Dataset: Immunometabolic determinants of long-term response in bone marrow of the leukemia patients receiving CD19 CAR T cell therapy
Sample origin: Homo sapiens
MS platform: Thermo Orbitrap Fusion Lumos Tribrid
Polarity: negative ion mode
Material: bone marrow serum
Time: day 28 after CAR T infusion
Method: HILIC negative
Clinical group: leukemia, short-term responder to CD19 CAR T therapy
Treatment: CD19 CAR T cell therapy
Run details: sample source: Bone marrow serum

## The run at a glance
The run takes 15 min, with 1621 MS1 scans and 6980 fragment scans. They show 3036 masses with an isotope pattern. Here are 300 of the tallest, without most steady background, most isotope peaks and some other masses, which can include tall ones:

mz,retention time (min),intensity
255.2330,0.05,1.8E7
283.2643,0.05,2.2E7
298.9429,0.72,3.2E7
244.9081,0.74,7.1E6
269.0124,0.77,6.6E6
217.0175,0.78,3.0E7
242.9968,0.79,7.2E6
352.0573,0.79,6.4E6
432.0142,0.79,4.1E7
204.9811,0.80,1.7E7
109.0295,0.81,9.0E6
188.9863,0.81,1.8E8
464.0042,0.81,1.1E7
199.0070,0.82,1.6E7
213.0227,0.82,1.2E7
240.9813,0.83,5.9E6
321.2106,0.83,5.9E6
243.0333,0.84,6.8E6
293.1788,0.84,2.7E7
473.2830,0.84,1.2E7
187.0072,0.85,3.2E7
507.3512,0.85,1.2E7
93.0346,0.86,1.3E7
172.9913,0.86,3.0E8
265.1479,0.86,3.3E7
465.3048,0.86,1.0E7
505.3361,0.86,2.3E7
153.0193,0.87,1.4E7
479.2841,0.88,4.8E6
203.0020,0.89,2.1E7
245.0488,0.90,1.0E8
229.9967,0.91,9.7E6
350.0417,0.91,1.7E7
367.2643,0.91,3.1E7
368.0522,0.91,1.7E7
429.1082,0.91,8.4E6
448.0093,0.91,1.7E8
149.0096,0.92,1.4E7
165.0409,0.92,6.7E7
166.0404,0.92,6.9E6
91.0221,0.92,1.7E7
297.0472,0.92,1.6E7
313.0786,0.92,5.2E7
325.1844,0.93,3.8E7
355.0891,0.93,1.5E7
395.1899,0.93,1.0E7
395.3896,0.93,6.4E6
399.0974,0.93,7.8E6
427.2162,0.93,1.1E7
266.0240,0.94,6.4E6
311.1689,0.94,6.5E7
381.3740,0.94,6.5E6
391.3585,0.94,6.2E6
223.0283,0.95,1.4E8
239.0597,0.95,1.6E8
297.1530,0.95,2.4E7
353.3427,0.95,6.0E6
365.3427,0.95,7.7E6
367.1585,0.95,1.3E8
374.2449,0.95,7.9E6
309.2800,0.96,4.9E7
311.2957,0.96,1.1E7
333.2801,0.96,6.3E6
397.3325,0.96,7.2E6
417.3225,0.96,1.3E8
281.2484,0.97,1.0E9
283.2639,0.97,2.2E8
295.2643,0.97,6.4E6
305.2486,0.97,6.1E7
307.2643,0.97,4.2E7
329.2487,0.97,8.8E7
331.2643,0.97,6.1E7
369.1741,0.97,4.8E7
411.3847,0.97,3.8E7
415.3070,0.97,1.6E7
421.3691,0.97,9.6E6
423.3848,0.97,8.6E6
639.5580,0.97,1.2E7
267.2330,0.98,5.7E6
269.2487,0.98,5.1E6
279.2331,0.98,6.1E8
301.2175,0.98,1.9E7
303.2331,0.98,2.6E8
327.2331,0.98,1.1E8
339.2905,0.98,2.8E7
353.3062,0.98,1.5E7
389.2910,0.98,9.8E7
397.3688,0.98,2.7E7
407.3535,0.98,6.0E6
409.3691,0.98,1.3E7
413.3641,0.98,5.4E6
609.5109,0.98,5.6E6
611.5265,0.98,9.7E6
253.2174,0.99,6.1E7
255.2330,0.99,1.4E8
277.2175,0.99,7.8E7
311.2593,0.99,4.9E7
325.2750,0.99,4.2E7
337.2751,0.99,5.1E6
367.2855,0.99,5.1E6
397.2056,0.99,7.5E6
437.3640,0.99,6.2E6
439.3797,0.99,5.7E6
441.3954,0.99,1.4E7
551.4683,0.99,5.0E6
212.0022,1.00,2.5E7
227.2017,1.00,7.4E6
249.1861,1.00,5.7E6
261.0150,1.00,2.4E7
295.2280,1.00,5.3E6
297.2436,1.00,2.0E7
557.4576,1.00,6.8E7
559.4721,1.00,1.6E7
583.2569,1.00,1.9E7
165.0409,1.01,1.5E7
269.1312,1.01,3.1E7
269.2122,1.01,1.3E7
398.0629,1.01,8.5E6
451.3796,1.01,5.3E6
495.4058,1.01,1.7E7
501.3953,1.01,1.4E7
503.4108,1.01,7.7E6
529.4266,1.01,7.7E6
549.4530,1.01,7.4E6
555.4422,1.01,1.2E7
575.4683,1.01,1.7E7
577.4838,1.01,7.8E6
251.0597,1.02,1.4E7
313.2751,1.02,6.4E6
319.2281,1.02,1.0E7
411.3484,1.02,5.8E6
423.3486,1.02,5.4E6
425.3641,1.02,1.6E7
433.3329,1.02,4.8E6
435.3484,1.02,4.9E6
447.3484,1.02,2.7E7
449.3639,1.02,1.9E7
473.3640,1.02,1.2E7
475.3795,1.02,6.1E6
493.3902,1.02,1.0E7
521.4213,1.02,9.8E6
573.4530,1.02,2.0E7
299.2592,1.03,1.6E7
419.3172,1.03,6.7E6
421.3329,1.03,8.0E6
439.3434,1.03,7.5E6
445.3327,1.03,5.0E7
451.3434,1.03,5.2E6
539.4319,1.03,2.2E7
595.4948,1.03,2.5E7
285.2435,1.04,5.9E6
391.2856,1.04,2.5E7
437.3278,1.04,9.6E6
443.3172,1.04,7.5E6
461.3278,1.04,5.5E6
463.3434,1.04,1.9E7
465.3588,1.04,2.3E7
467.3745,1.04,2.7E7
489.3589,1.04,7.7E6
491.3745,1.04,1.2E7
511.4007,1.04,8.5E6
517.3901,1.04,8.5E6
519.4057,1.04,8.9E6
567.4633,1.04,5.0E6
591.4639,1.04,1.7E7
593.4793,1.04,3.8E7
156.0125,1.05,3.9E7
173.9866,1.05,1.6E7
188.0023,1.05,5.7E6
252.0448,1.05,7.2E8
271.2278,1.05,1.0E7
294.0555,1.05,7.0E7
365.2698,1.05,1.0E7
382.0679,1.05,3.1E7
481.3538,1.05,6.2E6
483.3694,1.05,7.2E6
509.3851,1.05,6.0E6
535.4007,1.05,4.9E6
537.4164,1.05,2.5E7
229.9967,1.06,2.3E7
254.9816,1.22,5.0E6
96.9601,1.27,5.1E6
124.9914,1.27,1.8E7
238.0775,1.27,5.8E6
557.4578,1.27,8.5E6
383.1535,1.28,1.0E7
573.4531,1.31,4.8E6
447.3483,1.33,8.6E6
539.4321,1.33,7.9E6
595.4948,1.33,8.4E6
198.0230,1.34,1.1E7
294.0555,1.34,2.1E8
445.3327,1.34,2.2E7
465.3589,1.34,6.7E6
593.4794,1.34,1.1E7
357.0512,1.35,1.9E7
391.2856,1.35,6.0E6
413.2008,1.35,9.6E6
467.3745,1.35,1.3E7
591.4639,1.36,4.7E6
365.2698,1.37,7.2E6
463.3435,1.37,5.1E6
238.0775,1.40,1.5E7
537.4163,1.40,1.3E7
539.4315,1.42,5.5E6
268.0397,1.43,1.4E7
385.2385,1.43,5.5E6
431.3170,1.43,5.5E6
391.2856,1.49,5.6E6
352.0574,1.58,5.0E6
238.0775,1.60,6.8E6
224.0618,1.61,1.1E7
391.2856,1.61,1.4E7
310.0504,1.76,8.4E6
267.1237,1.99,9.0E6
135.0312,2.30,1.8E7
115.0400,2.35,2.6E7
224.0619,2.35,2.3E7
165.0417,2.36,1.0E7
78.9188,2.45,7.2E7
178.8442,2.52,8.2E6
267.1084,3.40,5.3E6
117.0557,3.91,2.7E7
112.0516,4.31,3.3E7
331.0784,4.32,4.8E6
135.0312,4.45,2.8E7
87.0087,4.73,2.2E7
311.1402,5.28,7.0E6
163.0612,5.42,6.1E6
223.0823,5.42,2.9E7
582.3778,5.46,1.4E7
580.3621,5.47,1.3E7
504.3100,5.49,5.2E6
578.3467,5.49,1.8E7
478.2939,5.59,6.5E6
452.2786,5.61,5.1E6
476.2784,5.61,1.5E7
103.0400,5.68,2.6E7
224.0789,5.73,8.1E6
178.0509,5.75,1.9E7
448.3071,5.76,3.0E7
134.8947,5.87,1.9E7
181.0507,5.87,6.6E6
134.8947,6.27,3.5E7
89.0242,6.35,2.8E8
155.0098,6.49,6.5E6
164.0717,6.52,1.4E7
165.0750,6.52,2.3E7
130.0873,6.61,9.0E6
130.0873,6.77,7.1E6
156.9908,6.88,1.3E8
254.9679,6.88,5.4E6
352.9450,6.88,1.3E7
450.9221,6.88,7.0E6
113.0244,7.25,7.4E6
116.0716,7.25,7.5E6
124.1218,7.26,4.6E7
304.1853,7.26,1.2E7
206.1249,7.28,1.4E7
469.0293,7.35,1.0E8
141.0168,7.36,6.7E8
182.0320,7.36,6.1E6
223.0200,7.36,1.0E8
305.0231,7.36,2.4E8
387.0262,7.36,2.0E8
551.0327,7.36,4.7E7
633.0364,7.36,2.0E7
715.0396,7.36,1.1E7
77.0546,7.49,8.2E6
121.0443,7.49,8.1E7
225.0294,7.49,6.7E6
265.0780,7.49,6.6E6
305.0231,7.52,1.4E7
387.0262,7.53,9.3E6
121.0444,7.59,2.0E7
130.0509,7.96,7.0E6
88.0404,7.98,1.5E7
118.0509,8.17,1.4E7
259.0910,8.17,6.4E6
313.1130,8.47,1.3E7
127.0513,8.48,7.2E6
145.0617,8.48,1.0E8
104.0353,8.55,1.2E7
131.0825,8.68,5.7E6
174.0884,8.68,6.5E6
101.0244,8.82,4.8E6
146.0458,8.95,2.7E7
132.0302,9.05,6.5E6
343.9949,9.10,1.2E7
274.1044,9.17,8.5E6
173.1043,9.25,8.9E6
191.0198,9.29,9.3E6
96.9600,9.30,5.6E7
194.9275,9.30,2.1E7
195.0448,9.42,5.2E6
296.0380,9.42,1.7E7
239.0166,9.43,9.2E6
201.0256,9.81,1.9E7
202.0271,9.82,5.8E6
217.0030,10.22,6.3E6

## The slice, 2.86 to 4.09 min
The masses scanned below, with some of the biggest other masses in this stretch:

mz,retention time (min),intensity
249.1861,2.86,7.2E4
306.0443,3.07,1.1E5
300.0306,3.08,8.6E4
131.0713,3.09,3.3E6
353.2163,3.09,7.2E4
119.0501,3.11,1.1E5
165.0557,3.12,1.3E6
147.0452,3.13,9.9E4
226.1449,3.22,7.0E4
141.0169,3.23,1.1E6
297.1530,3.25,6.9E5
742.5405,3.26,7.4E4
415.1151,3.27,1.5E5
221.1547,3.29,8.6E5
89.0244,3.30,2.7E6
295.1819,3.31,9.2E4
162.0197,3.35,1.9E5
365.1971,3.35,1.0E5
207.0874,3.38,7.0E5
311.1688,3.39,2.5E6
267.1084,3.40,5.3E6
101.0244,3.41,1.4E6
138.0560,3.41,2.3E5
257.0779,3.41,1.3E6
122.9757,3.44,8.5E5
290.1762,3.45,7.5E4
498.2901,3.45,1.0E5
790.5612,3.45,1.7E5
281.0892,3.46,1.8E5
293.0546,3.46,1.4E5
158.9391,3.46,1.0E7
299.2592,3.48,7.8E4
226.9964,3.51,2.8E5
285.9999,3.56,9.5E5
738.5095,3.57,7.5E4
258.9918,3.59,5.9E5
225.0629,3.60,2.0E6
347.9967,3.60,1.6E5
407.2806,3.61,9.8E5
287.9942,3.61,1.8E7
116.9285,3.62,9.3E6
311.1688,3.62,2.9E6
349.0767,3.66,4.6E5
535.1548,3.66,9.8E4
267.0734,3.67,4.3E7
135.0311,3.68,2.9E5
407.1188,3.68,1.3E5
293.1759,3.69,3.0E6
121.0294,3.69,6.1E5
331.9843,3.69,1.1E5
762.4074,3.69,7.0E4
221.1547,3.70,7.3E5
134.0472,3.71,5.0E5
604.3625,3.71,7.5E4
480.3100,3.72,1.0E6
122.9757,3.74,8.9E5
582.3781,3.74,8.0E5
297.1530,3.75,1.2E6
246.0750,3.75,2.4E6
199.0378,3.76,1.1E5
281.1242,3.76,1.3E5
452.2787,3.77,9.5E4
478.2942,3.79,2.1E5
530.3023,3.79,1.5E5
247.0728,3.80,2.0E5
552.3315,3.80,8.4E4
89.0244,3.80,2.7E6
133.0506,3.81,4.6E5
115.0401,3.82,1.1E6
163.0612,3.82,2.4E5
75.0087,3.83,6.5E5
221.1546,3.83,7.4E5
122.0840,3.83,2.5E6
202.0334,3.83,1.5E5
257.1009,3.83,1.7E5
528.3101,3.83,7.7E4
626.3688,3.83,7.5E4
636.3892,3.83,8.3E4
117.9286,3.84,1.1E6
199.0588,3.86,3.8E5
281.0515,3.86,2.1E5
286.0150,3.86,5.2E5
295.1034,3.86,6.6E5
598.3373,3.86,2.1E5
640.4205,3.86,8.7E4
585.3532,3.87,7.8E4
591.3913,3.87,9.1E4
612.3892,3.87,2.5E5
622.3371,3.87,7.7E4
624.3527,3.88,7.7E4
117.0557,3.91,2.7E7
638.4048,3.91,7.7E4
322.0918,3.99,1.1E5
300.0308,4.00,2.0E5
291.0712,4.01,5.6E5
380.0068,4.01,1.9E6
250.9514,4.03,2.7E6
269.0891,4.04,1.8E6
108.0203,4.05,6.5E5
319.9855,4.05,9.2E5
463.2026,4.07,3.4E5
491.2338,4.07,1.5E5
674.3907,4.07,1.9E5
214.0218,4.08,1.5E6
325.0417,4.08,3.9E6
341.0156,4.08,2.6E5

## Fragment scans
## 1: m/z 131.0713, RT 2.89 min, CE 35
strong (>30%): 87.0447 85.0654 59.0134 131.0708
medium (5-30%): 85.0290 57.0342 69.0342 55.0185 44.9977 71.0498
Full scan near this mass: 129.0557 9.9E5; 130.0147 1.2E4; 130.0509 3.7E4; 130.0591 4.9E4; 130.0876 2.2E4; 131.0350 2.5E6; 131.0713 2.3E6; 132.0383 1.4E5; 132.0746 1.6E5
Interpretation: The ion is C6H11O3-. Estimated probability 1.00.
Fragment ions:
- 44.9977 = CHO2- (C5H10O lost)
- 55.0185 = C3H3O- (C3H8O2 lost)
- 57.0342 = C3H5O- (C3H6O2 lost)
- 59.0134 = C2H3O2- (C4H8O lost)
- 69.0342 = C4H5O- (C2H6O2 lost)
- 71.0498 = C4H7O- (C2H4O2 lost)
- 85.0290 = C4H5O2- (C2H6O lost)
- 85.0654 = C5H9O- (CH2O2 lost)
- 87.0447 = C4H7O2- (C2H4O lost)
- 131.0708 = precursor

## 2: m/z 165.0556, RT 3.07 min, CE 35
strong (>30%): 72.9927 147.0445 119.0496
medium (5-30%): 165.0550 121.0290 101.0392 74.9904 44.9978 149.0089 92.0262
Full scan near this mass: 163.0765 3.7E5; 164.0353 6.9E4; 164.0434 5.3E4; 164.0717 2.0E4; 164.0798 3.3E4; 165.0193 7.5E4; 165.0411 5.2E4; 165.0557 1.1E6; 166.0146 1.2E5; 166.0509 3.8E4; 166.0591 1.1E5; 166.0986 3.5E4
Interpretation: [M-H]- of C9H10O3. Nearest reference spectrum 3-phenyllactic acid, O=C(O)C(O)Cc1ccccc1; the fit is partial, so an isomer is as likely. Belongs to Phenylpropanoids and polyketides > Phenylpropanoic acids.
Fragment ions:
- 44.9978 = CHO2- (C8H8O lost)
- 72.9927 = C2HO3- (C7H8 lost)
- 101.0392 = C8H5- (CH2O2 + H2O lost)
- 119.0496 = C8H7O- (CH2O2 lost)
- 147.0445 = C9H7O2- (H2O lost)
- 165.0550 = precursor

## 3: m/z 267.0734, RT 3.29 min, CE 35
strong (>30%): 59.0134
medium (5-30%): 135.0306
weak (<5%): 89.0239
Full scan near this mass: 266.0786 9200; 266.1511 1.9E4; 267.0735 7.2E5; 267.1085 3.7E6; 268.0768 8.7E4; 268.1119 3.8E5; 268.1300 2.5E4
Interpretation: Likely formula C10H12N4O5 ([M-H]-, ion C10H11N4O5-). Estimated probability 1.00.
Fragment ions:
- 59.0134 = C2H3O2-
- 135.0306 = C5H3N4O- (C5H8O4 lost)
Candidates for C10H12N4O5 [M-H]-, with the chance of each:
- Inosine, O=c1nc[nH]c2c1ncn2C1OC(CO)C(O)C1O (31%)
- O=C1N=CN=C2C1C=NN2C1OC(CO)C(O)C1O (10%)
- 2-(hydroxymethyl)-5-(7H-purin-6-yloxy)oxolane-3,4-diol, OCC1OC(Oc2ncnc3nc[nH]c23)C(O)C1O (8%)
- 2-(hydroxymethyl)-5-purin-9-yloxyoxolane-3,4-diol, OCC1OC(On2cnc3cncnc32)C(O)C1O (6%)
- something else (45%)

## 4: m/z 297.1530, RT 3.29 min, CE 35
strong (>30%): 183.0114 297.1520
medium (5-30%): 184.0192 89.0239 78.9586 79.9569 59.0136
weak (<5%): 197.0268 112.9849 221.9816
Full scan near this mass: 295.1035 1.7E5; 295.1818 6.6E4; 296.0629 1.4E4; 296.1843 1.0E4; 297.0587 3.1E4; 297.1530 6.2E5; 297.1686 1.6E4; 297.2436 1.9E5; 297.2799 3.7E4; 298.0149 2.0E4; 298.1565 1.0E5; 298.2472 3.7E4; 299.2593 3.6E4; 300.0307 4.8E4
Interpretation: Likely formula C16H26O3S ([M-H]-, ion C16H25O3S-). Estimated probability 0.96. Likely class: Benzene and substituted derivatives.
Fragment ions:
- 59.0136 = C2H3O2-
- 89.0239 = C3H5O3-
- 183.0114 = C8H7O3S- (C8H18 lost)
- 184.0192 = C8H8O3S-•
- 297.1520 = precursor
Candidates for C16H26O3S [M-H]-, with the chance of each:
- 4-decan-3-ylbenzenesulfonic acid, CCCCCCCC(CC)c1ccc(S(=O)(=O)O)cc1 (11%)
- 4-decan-2-ylbenzenesulfonic acid, CCCCCCCCC(C)c1ccc(S(=O)(=O)O)cc1 (7%)
- 4-decylbenzenesulfonic acid, CCCCCCCCCCc1ccc(S(=O)(=O)O)cc1 (5%)
- 4-decan-5-ylbenzenesulfonic acid, CCCCCC(CCCC)c1ccc(S(=O)(=O)O)cc1 (4%)
- C10-LAS, CCCCCCC(CCC)c1ccc(S(=O)(=O)O)cc1 (4%)
- something else (69%)

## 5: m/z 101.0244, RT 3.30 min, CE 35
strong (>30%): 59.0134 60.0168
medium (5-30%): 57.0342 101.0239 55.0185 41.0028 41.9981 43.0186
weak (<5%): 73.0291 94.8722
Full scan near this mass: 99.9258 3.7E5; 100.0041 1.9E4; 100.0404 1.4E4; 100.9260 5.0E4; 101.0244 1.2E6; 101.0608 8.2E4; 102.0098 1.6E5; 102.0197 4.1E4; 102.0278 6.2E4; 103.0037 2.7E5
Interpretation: The ion is C4H5O3-. Estimated probability 1.00.
Fragment ions:
- 41.0028 = C2HO- (C2H4O2 lost)
- 43.0186 = C2H3O- (C2H2O2 lost)
- 55.0185 = C3H3O- (CH2O2 lost)
- 57.0342 = C3H5O- (CO2 lost)
- 59.0134 = C2H3O2- (C2H2O lost)
- 73.0291 = C3H5O2- (CO lost)
- 101.0239 = precursor

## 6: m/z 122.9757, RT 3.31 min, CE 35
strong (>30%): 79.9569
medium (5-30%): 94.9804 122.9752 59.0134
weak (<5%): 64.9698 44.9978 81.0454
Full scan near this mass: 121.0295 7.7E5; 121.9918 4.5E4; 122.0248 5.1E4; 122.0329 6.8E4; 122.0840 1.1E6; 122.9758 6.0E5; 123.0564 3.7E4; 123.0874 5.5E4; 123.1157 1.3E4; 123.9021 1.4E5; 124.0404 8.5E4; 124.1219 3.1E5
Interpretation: Likely formula C2H4O4S ([M-H]-, ion C2H3O4S-). Estimated probability 1.00. Likely class: Organic sulfonic acids and derivatives.
Fragment ions:
- 59.0134 = C2H3O2- (O2S lost)
- 94.9804 = CH3O3S- (CO lost)
- 122.9752 = precursor
Candidates for C2H4O4S [M-H]-, with the chance of each:
- Sulfoacetaldehyde, O=CCS(=O)(=O)O (48%)
- oxirane-2-sulfonic acid, O=S(=O)(O)C1CO1 (4%)
- something else (48%)

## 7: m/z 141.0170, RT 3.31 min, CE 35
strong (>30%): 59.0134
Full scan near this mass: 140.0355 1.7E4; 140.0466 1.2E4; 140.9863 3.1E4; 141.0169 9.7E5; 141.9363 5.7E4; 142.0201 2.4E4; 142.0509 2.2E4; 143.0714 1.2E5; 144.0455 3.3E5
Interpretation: The ion is C4H6NaO4-. This ion alone may not settle the call. Estimated probability 0.93.
Fragment ions:
- 59.0134 = C2H3O2- (C2H3NaO2 lost)

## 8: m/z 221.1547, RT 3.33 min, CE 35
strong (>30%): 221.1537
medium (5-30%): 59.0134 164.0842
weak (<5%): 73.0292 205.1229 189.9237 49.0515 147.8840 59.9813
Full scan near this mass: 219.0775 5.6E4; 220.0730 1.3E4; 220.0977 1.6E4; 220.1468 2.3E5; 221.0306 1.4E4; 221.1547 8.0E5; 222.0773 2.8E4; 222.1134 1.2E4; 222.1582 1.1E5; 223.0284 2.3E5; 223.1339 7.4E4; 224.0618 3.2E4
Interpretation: Likely formula C14H22O2 ([M-H]-, ion C14H21O2-). Estimated probability 0.96. Likely class: Benzene and substituted derivatives.
Fragment ions:
- 59.0134 = C2H3O2- (C12H18 lost)
- 73.0292 = C3H5O2- (C11H16 lost)
- 164.0842 = C10H12O2-•
- 205.1229 = C13H17O2- (CH4 lost)
- 221.1537 = precursor
Candidates for C14H22O2 [M-H]-, with the chance of each:
- 2,5-Di-tert-butylhydroquinone, CC(C)(C)c1cc(O)c(C(C)(C)C)cc1O (33%)
- 2,6-Di-tert-butylhydroquinone, CC(C)(C)c1cc(O)cc(C(C)(C)C)c1O (14%)
- something else (53%)

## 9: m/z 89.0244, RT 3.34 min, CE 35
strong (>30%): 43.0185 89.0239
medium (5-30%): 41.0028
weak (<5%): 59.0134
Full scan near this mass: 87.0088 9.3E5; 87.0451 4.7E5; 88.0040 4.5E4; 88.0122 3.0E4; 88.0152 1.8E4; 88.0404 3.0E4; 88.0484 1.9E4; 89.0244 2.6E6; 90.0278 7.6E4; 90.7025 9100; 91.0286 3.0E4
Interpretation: The ion is C3H5O3-. Estimated probability 1.00.
Fragment ions:
- 41.0028 = C2HO- (CH4O2 lost)
- 43.0185 = C2H3O- (CH2O2 lost)
- 89.0239 = precursor

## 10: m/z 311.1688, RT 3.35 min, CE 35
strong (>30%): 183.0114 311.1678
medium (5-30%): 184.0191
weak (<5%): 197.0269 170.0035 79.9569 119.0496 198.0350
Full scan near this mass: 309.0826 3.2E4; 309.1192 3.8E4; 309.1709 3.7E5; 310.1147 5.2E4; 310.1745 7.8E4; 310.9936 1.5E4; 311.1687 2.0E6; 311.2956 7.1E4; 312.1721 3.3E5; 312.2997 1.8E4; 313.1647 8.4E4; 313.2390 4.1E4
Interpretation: Likely formula C17H28O3S ([M-H]-, ion C17H27O3S-). Estimated probability 0.99. Likely class: Benzene and substituted derivatives.
Fragment ions:
- 183.0114 = C8H7O3S- (C9H20 lost)
- 184.0191 = C8H8O3S-•
- 197.0269 = C9H9O3S- (C8H18 lost)
- 311.1678 = precursor
Candidates for C17H28O3S [M-H]-, with the chance of each:
- 4-undecan-3-ylbenzenesulfonic acid, CCCCCCCCC(CC)c1ccc(S(=O)(=O)O)cc1 (13%)
- 4-undecan-6-ylbenzenesulfonic acid, CCCCCC(CCCCC)c1ccc(S(=O)(=O)O)cc1 (11%)
- C11-LAS, CCCCCCC(CCCC)c1ccc(S(=O)(=O)O)cc1 (7%)
- 4-undecan-2-ylbenzenesulfonic acid, CCCCCCCCCC(C)c1ccc(S(=O)(=O)O)cc1 (7%)
- something else (62%)

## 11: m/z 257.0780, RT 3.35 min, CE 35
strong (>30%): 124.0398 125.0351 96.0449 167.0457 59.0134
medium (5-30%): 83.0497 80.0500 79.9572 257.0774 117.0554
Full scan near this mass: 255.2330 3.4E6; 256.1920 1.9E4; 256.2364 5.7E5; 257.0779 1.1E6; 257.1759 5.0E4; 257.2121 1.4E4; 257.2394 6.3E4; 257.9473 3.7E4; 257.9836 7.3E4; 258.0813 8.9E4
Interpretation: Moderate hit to 5-Methyluridine, Cc1cn(C2OC(CO)C(O)C2O)c(=O)[nH]c1=O; C10H14N2O6 as [M-H]-. The formula is firmer than the structure. Compound class: Nucleosides, nucleotides, and analogues > Pyrimidine nucleosides.
Fragment ions:
- 59.0134 = C2H3O2- (C8H10N2O4 lost)
- 80.0500 = C5H6N- (C5H7NO6 lost)
- 96.0449 = C5H6NO- (C5H7NO5 lost)
- 124.0398 = C6H6NO2- (C4H7NO4 lost)
- 125.0351 = C5H5N2O2- (C5H8O4 lost)
- 167.0457 = C7H7N2O3- (C3H6O3 lost)
- 257.0774 = precursor

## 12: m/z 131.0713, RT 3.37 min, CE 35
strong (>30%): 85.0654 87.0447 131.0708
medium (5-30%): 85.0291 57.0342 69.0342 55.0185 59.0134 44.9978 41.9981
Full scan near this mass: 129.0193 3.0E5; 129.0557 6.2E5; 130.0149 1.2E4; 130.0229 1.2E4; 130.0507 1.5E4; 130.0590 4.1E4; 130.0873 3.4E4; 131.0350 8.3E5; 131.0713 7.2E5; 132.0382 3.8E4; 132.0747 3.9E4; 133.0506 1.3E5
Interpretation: The ion is C6H11O3-. Estimated probability 1.00.
Fragment ions:
- 44.9978 = CHO2- (C5H10O lost)
- 55.0185 = C3H3O- (C3H8O2 lost)
- 57.0342 = C3H5O- (C3H6O2 lost)
- 59.0134 = C2H3O2- (C4H8O lost)
- 69.0342 = C4H5O- (C2H6O2 lost)
- 85.0291 = C4H5O2- (C2H6O lost)
- 85.0654 = C5H9O- (CH2O2 lost)
- 87.0447 = C4H7O2- (C2H4O lost)
- 131.0708 = precursor

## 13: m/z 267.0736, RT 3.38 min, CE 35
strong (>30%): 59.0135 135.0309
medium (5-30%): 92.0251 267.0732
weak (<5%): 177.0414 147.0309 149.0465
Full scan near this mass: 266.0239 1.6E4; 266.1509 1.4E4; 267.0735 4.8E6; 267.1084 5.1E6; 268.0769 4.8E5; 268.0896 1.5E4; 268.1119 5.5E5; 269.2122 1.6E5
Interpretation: Likely formula C10H12N4O5 ([M-H]-, ion C10H11N4O5-). Estimated probability 1.00.
Fragment ions:
- 59.0135 = C2H3O2-
- 92.0251 = C4H2N3- (C6H9NO5 lost)
- 135.0309 = C5H3N4O- (C5H8O4 lost)
- 267.0732 = precursor
Candidates for C10H12N4O5 [M-H]-, with the chance of each:
- Inosine, O=c1nc[nH]c2c1ncn2C1OC(CO)C(O)C1O (31%)
- O=C1N=CN=C2C1C=NN2C1OC(CO)C(O)C1O (10%)
- 2-(hydroxymethyl)-5-(7H-purin-6-yloxy)oxolane-3,4-diol, OCC1OC(Oc2ncnc3nc[nH]c23)C(O)C1O (8%)
- 2-(hydroxymethyl)-5-purin-9-yloxyoxolane-3,4-diol, OCC1OC(On2cnc3cncnc32)C(O)C1O (6%)
- something else (45%)

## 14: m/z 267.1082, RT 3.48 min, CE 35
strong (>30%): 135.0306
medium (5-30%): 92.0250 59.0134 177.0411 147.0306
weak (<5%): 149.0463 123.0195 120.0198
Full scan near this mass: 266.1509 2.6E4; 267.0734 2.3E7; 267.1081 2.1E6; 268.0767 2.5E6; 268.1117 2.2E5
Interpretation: The ion is C10H19O8-. A better scan would help confirm this. The spectrum may be mixed.

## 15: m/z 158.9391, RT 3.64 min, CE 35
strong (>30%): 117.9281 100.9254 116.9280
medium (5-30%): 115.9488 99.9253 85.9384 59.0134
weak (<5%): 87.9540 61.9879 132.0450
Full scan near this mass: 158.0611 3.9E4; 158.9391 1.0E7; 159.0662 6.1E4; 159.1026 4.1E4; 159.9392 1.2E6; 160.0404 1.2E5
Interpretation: Reads as inorganic or metal-containing ion. Estimated probability 0.80.

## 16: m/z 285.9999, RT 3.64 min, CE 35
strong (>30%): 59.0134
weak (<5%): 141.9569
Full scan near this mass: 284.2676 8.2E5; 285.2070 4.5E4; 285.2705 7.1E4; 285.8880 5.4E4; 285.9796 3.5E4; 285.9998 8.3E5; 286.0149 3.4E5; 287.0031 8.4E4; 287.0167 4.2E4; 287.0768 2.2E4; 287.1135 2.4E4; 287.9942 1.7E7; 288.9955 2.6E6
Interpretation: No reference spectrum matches. Tentative formulas, best first: C6H10ClN3O6P- 0.15; C7H10Cl2N3O5- 0.10. By mass alone: 59.0134 C2H3O2-.

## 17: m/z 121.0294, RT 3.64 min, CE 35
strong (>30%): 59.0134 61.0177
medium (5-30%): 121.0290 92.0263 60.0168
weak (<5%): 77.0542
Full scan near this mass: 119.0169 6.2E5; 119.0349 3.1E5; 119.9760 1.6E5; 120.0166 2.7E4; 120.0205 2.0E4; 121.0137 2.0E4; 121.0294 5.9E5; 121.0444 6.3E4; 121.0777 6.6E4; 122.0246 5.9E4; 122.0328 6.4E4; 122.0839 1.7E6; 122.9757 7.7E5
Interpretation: Likely formula C7H6O2 ([M-H]-, ion C7H5O2-).

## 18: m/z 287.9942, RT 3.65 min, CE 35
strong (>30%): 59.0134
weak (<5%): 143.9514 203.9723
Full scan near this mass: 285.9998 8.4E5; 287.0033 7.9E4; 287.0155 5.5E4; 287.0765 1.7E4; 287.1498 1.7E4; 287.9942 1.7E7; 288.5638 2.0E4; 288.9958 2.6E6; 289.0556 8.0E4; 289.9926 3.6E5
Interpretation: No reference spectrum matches. Tentative formulas, best first: C8H8N3O5P2- 0.44. By mass alone: 59.0134 C2H3O2-.

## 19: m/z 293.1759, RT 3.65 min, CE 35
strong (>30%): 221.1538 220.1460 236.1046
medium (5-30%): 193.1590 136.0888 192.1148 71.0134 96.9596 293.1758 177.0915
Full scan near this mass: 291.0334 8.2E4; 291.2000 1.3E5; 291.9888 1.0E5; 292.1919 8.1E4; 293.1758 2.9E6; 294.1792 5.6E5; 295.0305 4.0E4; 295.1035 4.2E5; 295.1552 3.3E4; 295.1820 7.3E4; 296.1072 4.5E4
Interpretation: [M-H]- of C17H26O4; probably CC(C)(C)C1=CC(O)(CCC(=O)O)C=C(C(C)(C)C)C1=O or a near isomer. Estimated probability 0.83. Likely class: Prenol lipids.
Fragment ions:
- 71.0134 = C3H3O2-
- 136.0888 = C9H12O-•
- 177.0915 = C11H13O2- (C6H12O2 lost)
- 192.1148 = C12H16O2-•
- 193.1590 = C13H21O- (C4H4O3 lost)
- 220.1460 = C14H20O2-•
- 221.1538 = C14H21O2- (C3H4O2 lost)
- 236.1046 = C13H16O4-•
- 293.1758 = precursor
Candidates for C17H26O4 [M-H]-, with the chance of each:
- CC(C)(C)C1=CC(O)(CCC(=O)O)C=C(C(C)(C)C)C1=O (48%)
- something else (52%)

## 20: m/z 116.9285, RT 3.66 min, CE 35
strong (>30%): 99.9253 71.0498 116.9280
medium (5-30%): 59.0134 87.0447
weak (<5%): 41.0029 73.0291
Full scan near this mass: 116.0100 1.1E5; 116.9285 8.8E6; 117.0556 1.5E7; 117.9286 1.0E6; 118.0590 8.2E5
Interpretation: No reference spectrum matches. No formula scored well. The spectrum may be mixed.

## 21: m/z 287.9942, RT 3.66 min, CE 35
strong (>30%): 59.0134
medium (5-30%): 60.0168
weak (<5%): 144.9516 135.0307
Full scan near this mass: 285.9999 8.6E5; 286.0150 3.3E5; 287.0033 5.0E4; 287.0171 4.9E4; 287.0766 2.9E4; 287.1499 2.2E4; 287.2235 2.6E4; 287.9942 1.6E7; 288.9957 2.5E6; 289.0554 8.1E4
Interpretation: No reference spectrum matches. Tentative formulas, best first: C8H8N3O5P2- 0.11. By mass alone: 59.0134 C2H3O2-.

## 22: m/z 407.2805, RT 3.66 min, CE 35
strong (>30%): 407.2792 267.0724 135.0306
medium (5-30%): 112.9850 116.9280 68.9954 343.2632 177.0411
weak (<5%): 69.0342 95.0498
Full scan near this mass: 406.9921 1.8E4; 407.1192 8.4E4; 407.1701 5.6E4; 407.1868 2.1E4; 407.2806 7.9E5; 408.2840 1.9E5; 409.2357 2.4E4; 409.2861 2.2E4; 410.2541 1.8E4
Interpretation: The ion is C24H39O5-. A better scan would help confirm this.

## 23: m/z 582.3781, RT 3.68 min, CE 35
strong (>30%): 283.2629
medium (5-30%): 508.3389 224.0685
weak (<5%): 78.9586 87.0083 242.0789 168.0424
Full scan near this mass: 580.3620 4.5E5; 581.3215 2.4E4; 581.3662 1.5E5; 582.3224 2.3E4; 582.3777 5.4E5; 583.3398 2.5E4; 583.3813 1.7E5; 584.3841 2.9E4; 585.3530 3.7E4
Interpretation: LPC 18:0, C26H54NO7P, [M+CH3COO]- (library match). Branching and the place of the chain on the backbone are not determined. Belongs to lysophosphatidylcholine.
Fragment ions:
- 78.9586 = O3P-
- 168.0424 = C4H11NO4P-
- 224.0685 = C7H15NO5P-
- 242.0789 = C7H17NO6P-
- 283.2629 = C18H35O2-

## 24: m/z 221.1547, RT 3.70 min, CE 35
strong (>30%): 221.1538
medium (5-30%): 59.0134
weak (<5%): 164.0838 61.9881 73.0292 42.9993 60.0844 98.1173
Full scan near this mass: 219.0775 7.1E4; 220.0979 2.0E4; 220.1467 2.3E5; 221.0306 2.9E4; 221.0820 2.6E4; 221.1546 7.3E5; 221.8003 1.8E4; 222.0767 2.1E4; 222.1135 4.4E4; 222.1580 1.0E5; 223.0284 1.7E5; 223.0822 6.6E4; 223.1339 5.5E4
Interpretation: The ion is C14H21O2-. Estimated probability 1.00. Likely class: Benzene and substituted derivatives.
Fragment ions:
- 59.0134 = C2H3O2- (C12H18 lost)
- 73.0292 = C3H5O2- (C11H16 lost)
- 164.0838 = C10H12O2-•
- 221.1538 = precursor

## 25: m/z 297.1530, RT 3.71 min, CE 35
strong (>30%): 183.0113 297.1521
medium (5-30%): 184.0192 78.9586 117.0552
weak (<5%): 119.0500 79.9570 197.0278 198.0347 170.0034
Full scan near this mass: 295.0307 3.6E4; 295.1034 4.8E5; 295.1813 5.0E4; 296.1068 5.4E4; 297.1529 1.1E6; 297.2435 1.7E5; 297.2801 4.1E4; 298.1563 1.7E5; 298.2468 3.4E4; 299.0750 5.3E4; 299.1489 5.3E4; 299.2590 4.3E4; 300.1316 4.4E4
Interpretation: Likely formula C16H26O3S ([M-H]-, ion C16H25O3S-). Estimated probability 0.98. Likely class: Benzene and substituted derivatives.
Fragment ions:
- 117.0552 = C5H9O3- (C11H16S lost)
- 183.0113 = C8H7O3S- (C8H18 lost)
- 184.0192 = C8H8O3S-•
- 297.1521 = precursor
Candidates for C16H26O3S [M-H]-, with the chance of each:
- 4-decan-3-ylbenzenesulfonic acid, CCCCCCCC(CC)c1ccc(S(=O)(=O)O)cc1 (12%)
- 4-decan-2-ylbenzenesulfonic acid, CCCCCCCCC(C)c1ccc(S(=O)(=O)O)cc1 (7%)
- 4-decylbenzenesulfonic acid, CCCCCCCCCCc1ccc(S(=O)(=O)O)cc1 (5%)
- 4-decan-5-ylbenzenesulfonic acid, CCCCCC(CCCC)c1ccc(S(=O)(=O)O)cc1 (4%)
- C10-LAS, CCCCCCC(CCC)c1ccc(S(=O)(=O)O)cc1 (4%)
- something else (68%)

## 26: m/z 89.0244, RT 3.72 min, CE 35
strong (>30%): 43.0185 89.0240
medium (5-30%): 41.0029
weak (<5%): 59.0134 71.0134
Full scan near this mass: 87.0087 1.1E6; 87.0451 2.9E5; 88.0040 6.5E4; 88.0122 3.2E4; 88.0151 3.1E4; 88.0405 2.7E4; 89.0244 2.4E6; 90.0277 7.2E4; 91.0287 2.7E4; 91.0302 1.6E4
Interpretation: The ion is C3H5O3-. Possibly formed in the source. Estimated probability 1.00.
Fragment ions:
- 41.0029 = C2HO- (CH4O2 lost)
- 43.0185 = C2H3O- (CH2O2 lost)
- 59.0134 = C2H3O2- (CH2O lost)
- 89.0240 = precursor

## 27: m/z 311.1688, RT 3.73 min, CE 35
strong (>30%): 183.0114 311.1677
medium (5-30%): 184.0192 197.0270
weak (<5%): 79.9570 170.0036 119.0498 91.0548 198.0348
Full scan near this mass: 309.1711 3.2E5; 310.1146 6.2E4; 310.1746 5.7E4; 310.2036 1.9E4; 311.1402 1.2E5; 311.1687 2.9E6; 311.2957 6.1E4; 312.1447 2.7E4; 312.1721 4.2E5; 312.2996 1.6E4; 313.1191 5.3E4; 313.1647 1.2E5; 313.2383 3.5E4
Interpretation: Likely formula C17H28O3S ([M-H]-, ion C17H27O3S-). Estimated probability 0.99. Likely class: Benzene and substituted derivatives.
Fragment ions:
- 183.0114 = C8H7O3S- (C9H20 lost)
- 184.0192 = C8H8O3S-•
- 197.0270 = C9H9O3S- (C8H18 lost)
- 311.1677 = precursor
Candidates for C17H28O3S [M-H]-, with the chance of each:
- 4-undecan-3-ylbenzenesulfonic acid, CCCCCCCCC(CC)c1ccc(S(=O)(=O)O)cc1 (13%)
- 4-undecan-6-ylbenzenesulfonic acid, CCCCCC(CCCCC)c1ccc(S(=O)(=O)O)cc1 (11%)
- C11-LAS, CCCCCCC(CCCC)c1ccc(S(=O)(=O)O)cc1 (7%)
- 4-undecan-2-ylbenzenesulfonic acid, CCCCCCCCCC(C)c1ccc(S(=O)(=O)O)cc1 (7%)
- something else (62%)

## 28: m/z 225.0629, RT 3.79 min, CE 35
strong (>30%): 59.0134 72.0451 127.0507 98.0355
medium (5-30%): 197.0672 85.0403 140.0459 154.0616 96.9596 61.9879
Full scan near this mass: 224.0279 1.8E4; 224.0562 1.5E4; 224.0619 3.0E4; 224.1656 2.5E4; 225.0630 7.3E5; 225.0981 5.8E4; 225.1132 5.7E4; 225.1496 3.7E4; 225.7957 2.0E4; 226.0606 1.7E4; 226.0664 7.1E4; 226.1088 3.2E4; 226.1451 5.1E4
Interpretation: The ion is C8H9N4O4-. Estimated probability 1.00. Likely class: Organonitrogen compounds.
Fragment ions:
- 59.0134 = C2H3O2- (C6H6N4O2 lost)
- 72.0451 = C3H6NO- (C5H3N3O3 lost)
- 85.0403 = C3H5N2O- (C5H4N2O3 lost)
- 98.0355 = C3H4N3O- (C5H5NO3 lost)
- 127.0507 = C5H7N2O2- (C3H2N2O2 lost)
- 140.0459 = C5H6N3O2- (C3H3NO2 lost)
- 154.0616 = C6H8N3O2- (C2HNO2 lost)
- 197.0672 = C7H9N4O3- (CO lost)

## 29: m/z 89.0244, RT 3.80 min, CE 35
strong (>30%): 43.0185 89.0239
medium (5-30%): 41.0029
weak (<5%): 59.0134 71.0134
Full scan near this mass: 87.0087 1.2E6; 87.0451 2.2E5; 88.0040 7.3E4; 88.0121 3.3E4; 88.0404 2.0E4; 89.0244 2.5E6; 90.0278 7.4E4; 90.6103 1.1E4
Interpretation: The ion is C3H5O3-. Possibly formed in the source. Estimated probability 1.00.
Fragment ions:
- 41.0029 = C2HO- (CH4O2 lost)
- 43.0185 = C2H3O- (CH2O2 lost)
- 89.0239 = precursor

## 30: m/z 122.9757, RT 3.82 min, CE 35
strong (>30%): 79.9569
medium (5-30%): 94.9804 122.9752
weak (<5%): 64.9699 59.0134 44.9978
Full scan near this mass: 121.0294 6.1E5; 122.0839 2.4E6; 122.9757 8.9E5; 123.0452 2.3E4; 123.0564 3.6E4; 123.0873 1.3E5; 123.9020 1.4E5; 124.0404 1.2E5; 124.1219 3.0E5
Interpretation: Likely formula C2H4O4S ([M-H]-, ion C2H3O4S-). Estimated probability 1.00. Likely class: Organic sulfonic acids and derivatives.
Fragment ions:
- 94.9804 = CH3O3S- (CO lost)
- 122.9752 = precursor
Candidates for C2H4O4S [M-H]-, with the chance of each:
- Sulfoacetaldehyde, O=CCS(=O)(=O)O (48%)
- oxirane-2-sulfonic acid, O=S(=O)(O)C1CO1 (4%)
- something else (48%)

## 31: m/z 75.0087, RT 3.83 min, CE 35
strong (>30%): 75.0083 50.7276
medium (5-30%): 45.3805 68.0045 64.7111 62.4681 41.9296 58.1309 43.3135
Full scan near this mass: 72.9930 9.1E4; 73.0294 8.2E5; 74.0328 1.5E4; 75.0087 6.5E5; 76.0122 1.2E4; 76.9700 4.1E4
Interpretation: Best ion formula, uncertain: C2H3O3-. A better scan would help confirm this. Some main peaks are unassigned, so the spectrum may be mixed.

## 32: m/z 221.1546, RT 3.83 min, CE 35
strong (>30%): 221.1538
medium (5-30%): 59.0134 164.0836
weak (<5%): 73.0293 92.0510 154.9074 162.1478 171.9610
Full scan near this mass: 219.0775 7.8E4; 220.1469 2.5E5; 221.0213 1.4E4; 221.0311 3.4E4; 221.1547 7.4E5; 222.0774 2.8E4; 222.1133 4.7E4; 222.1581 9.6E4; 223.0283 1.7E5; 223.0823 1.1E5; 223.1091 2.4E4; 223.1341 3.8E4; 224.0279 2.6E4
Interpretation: Likely formula C14H22O2 ([M-H]-, ion C14H21O2-). Estimated probability 0.94. Likely class: Benzene and substituted derivatives.
Fragment ions:
- 59.0134 = C2H3O2- (C12H18 lost)
- 73.0293 = C3H5O2- (C11H16 lost)
- 164.0836 = C10H12O2-•
- 221.1538 = precursor
Candidates for C14H22O2 [M-H]-, with the chance of each:
- 2,5-Di-tert-butylhydroquinone, CC(C)(C)c1cc(O)c(C(C)(C)C)cc1O (33%)
- 2,6-Di-tert-butylhydroquinone, CC(C)(C)c1cc(O)cc(C(C)(C)C)c1O (14%)
- something else (53%)

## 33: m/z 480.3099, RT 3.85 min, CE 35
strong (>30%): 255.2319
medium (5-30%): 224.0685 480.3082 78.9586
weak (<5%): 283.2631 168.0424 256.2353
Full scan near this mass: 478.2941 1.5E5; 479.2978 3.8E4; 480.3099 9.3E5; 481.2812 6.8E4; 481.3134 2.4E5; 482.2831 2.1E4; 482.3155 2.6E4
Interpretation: Likely formula C23H48NO7P ([M-H]-, ion C23H47NO7P-). Estimated probability 0.99. Likely class: Glycerophospholipids.
Fragment ions:
- 78.9586 = O3P-
- 224.0685 = C7H15NO5P-
- 255.2319 = C16H31O2-
- 283.2631 = C18H35O2- (C5H12NO5P lost)
- 480.3082 = precursor

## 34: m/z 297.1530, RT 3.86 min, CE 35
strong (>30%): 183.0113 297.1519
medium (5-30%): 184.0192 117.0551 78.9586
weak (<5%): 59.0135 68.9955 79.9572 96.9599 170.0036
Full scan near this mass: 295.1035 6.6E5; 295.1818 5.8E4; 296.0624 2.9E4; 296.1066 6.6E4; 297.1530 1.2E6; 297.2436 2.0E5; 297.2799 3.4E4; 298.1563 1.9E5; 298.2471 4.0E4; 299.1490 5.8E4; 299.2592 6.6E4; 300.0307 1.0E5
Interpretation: Likely formula C16H26O3S ([M-H]-, ion C16H25O3S-). Estimated probability 0.96. Likely class: Benzene and substituted derivatives.
Fragment ions:
- 59.0135 = C2H3O2-
- 117.0551 = C5H9O3- (C11H16S lost)
- 183.0113 = C8H7O3S- (C8H18 lost)
- 184.0192 = C8H8O3S-•
- 297.1519 = precursor
Candidates for C16H26O3S [M-H]-, with the chance of each:
- 4-decan-3-ylbenzenesulfonic acid, CCCCCCCC(CC)c1ccc(S(=O)(=O)O)cc1 (11%)
- 4-decan-2-ylbenzenesulfonic acid, CCCCCCCCC(C)c1ccc(S(=O)(=O)O)cc1 (7%)
- 4-decylbenzenesulfonic acid, CCCCCCCCCCc1ccc(S(=O)(=O)O)cc1 (5%)
- 4-decan-5-ylbenzenesulfonic acid, CCCCCC(CCCC)c1ccc(S(=O)(=O)O)cc1 (4%)
- C10-LAS, CCCCCCC(CCC)c1ccc(S(=O)(=O)O)cc1 (4%)
- something else (69%)

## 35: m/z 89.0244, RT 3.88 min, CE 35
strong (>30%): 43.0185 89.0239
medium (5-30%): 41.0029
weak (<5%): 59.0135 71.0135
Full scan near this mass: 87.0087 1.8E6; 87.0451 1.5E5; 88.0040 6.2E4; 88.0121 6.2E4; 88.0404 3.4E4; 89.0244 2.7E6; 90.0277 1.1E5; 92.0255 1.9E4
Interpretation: The ion is C3H5O3-. Possibly formed in the source. Estimated probability 1.00.
Fragment ions:
- 41.0029 = C2HO- (CH4O2 lost)
- 43.0185 = C2H3O- (CH2O2 lost)
- 89.0239 = precursor

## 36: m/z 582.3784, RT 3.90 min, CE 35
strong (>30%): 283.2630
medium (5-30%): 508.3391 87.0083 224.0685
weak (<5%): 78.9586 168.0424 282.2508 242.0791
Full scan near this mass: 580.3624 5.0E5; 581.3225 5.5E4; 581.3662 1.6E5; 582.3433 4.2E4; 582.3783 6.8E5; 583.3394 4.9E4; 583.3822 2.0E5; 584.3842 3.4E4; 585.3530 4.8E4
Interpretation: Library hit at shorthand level: LPC 18:0 | C26H54NO7P | [M+CH3COO]-. Branching and the place of the chain on the backbone are not determined. (lysophosphatidylcholine).
Fragment ions:
- 78.9586 = O3P-
- 168.0424 = C4H11NO4P-
- 224.0685 = C7H15NO5P-
- 242.0791 = C7H17NO6P-
- 283.2630 = C18H35O2-

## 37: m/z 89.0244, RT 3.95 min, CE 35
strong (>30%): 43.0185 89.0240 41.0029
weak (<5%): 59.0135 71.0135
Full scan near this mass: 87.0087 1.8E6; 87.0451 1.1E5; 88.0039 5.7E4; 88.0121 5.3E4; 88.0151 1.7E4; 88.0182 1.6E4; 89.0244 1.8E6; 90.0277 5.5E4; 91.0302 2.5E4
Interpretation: The ion is C3H5O3-. Possibly formed in the source. Estimated probability 1.00.
Fragment ions:
- 41.0029 = C2HO- (CH4O2 lost)
- 43.0185 = C2H3O- (CH2O2 lost)
- 89.0240 = precursor

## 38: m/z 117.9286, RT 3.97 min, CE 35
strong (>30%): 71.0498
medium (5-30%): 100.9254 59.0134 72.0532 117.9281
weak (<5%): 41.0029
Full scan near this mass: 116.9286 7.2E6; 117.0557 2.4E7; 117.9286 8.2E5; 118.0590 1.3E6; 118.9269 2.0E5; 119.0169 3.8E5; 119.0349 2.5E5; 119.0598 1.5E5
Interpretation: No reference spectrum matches. No formula scored well. The spectrum may be mixed.

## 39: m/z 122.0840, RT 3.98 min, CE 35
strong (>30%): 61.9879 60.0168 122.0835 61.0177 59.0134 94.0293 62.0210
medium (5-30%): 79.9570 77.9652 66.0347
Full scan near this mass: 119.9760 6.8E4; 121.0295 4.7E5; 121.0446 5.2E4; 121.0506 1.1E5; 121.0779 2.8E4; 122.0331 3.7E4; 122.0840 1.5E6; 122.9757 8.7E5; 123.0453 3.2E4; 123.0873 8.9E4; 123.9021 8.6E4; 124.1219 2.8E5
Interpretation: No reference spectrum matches. No formula scored well. By mass alone: 66.0347 C4H4N-.

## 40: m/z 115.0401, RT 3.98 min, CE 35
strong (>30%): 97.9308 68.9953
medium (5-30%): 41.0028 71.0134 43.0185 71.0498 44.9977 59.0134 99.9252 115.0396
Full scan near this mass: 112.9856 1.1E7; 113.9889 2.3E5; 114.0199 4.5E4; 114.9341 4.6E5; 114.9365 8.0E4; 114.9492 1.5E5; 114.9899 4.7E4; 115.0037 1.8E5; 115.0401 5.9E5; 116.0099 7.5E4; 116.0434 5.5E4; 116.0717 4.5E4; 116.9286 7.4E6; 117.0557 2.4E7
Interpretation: The ion is C5H7O3-. The spectrum may be mixed.

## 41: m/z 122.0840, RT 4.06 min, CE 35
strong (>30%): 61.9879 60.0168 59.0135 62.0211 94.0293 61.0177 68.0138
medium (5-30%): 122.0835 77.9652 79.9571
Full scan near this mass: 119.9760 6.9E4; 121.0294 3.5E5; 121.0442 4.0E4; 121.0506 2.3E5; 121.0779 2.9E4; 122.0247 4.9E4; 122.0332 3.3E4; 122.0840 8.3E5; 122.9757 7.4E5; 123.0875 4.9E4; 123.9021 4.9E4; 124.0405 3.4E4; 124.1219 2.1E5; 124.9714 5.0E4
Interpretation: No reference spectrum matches. No formula scored well.

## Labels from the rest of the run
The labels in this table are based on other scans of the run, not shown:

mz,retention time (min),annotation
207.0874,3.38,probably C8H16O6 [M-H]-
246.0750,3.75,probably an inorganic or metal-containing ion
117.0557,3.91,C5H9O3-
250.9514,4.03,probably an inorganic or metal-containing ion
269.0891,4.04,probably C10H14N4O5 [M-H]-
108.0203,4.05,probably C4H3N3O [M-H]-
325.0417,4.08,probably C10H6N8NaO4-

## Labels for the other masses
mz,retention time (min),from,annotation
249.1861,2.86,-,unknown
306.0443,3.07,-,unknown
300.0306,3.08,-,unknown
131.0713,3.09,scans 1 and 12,C6H11O3-
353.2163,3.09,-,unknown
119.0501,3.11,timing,probably an in-source fragment of the molecule that gives 165.0557 (tentatively 3-phenyllactic acid or an isomer)
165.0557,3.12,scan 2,"tentatively 3-phenyllactic acid or an isomer, C9H10O3 [M-H]-"
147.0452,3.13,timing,probably [M-H-H2O]- of the molecule that gives 165.0557 (tentatively 3-phenyllactic acid or an isomer)
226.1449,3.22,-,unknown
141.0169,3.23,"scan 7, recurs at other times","probably C4H6NaO4- (perhaps background, or a peak's tail)"
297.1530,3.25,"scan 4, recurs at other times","probably C16H26O3S [M-H]- (perhaps background, or a peak's tail)"
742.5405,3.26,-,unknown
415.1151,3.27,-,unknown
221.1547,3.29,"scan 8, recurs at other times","probably C14H22O2 [M-H]- (perhaps background, or a peak's tail)"
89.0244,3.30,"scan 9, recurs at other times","C3H5O3- (perhaps background, or a peak's tail)"
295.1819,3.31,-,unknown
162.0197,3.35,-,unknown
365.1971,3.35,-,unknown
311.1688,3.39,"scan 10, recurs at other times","probably C17H28O3S [M-H]- (perhaps background, or a peak's tail)"
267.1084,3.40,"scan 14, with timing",probably [M+CH3COO]- of the molecule that gives 207.0874 (C8H16O6)
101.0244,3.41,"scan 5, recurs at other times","C4H5O3- (perhaps background, or a peak's tail)"
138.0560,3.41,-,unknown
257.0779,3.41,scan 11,"tentatively 5-Methyluridine or an isomer, C10H14N2O6 [M-H]-"
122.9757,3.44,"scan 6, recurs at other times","probably C2H4O4S [M-H]- (perhaps background, or a peak's tail)"
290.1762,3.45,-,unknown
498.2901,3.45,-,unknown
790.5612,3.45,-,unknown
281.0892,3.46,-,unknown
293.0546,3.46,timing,probably [M+Cl]- of the molecule that gives 257.0779 (tentatively 5-Methyluridine or an isomer)
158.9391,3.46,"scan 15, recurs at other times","probably an inorganic or metal-containing ion (perhaps background, or a peak's tail)"
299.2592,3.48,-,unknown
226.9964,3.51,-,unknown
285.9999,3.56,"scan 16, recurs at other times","unknown (perhaps background, or a peak's tail)"
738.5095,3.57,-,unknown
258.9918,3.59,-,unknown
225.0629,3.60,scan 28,C8H9N4O4-
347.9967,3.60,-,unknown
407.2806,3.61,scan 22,probably C24H39O5-
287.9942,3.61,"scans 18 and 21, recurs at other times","unknown (perhaps background, or a peak's tail)"
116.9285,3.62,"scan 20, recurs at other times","unknown (perhaps background, or a peak's tail)"
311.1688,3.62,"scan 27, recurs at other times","probably C17H28O3S [M-H]- (perhaps background, or a peak's tail)"
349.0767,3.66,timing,probably [M-H+CH3COONa]- of the molecule that gives 267.0734 (C10H12N4O5)
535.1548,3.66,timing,probably [2M-H]- of the molecule that gives 267.0734 (C10H12N4O5)
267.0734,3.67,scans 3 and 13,probably C10H12N4O5 [M-H]-
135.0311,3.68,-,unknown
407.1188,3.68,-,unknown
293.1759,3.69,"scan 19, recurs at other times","likely CC(C)(C)C1=CC(O)(CCC(=O)O)C=C(C(C)(C)C)C1=O or an isomer, C17H26O4 [M-H]-, usually a lab contaminant (perhaps background, or a peak's tail)"
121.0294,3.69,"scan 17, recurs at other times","probably C7H6O2 [M-H]- (perhaps background, or a peak's tail)"
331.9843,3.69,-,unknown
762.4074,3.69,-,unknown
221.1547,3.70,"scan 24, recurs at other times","C14H21O2- (perhaps background, or a peak's tail)"
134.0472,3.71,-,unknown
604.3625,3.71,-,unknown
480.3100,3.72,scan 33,probably C23H48NO7P [M-H]-
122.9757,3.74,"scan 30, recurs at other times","probably C2H4O4S [M-H]- (perhaps background, or a peak's tail)"
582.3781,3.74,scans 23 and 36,"putatively LPC 18:0, C26H54NO7P [M+CH3COO]-"
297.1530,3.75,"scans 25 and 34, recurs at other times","probably C16H26O3S [M-H]- (perhaps background, or a peak's tail)"
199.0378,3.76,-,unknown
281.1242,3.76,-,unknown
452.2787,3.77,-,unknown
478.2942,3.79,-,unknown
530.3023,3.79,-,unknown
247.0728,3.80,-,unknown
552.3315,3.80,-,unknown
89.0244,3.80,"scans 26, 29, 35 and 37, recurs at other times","C3H5O3- (perhaps background, or a peak's tail)"
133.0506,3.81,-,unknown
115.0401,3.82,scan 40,probably C5H7O3- (the spectrum may be mixed)
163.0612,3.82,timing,probably [M+HCOO]- of the molecule that gives 117.0557 (C5H10O3)
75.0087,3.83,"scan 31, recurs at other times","tentatively C2H3O3- (the spectrum may be mixed) (perhaps background, or a peak's tail)"
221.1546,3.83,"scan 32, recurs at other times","probably C14H22O2 [M-H]- (perhaps background, or a peak's tail)"
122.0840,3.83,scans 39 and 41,unknown
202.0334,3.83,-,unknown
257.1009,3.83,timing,probably [2M+Na-2H]- of the molecule that gives 117.0557 (C5H10O3)
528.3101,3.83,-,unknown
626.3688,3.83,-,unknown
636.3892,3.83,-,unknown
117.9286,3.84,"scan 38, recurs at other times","unknown (perhaps background, or a peak's tail)"
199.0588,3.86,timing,probably [M-H+CH3COONa]- of the molecule that gives 117.0557 (C5H10O3)
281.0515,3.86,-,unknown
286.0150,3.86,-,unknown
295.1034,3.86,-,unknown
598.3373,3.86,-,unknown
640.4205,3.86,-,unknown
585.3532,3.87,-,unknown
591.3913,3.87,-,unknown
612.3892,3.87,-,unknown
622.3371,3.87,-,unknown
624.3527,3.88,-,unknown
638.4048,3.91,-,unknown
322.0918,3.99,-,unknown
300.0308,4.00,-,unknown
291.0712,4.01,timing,probably [M+Na-2H]- of the molecule that gives 269.0891 (C10H14N4O5)
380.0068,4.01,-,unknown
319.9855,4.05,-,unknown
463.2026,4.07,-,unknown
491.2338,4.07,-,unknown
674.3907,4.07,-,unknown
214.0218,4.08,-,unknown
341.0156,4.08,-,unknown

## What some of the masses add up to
- At 3.12 min, 3 masses probably come from one molecule, tentatively 3-phenyllactic acid or an isomer (C9H10O3): 165.0557 [M-H]-, 147.0452 [M-H-H2O]- and 119.0501 fragment.
- At 3.38 min, 2 masses probably come from one molecule, C8H16O6: 207.0874 [M-H]- and 267.1084 [M+CH3COO]-.
- At 3.41 min, 2 masses probably come from one molecule, tentatively 5-Methyluridine or an isomer (C10H14N2O6): 257.0779 [M-H]- and 293.0546 [M+Cl]-.
- At 3.67 min, 3 masses probably come from one molecule, C10H12N4O5: 267.0734 [M-H]-, 349.0767 [M-H+CH3COONa]- and 535.1548 [2M-H]-.
- At 3.91 min, 4 masses probably come from one molecule, C5H10O3: 117.0557 [M-H]-, 163.0612 [M+HCOO]-, 199.0588 [M-H+CH3COONa]- and 257.1009 [2M+Na-2H]-.
- At 4.04 min, 2 masses probably come from one molecule, C10H14N4O5: 269.0891 [M-H]- and 291.0712 [M+Na-2H]-.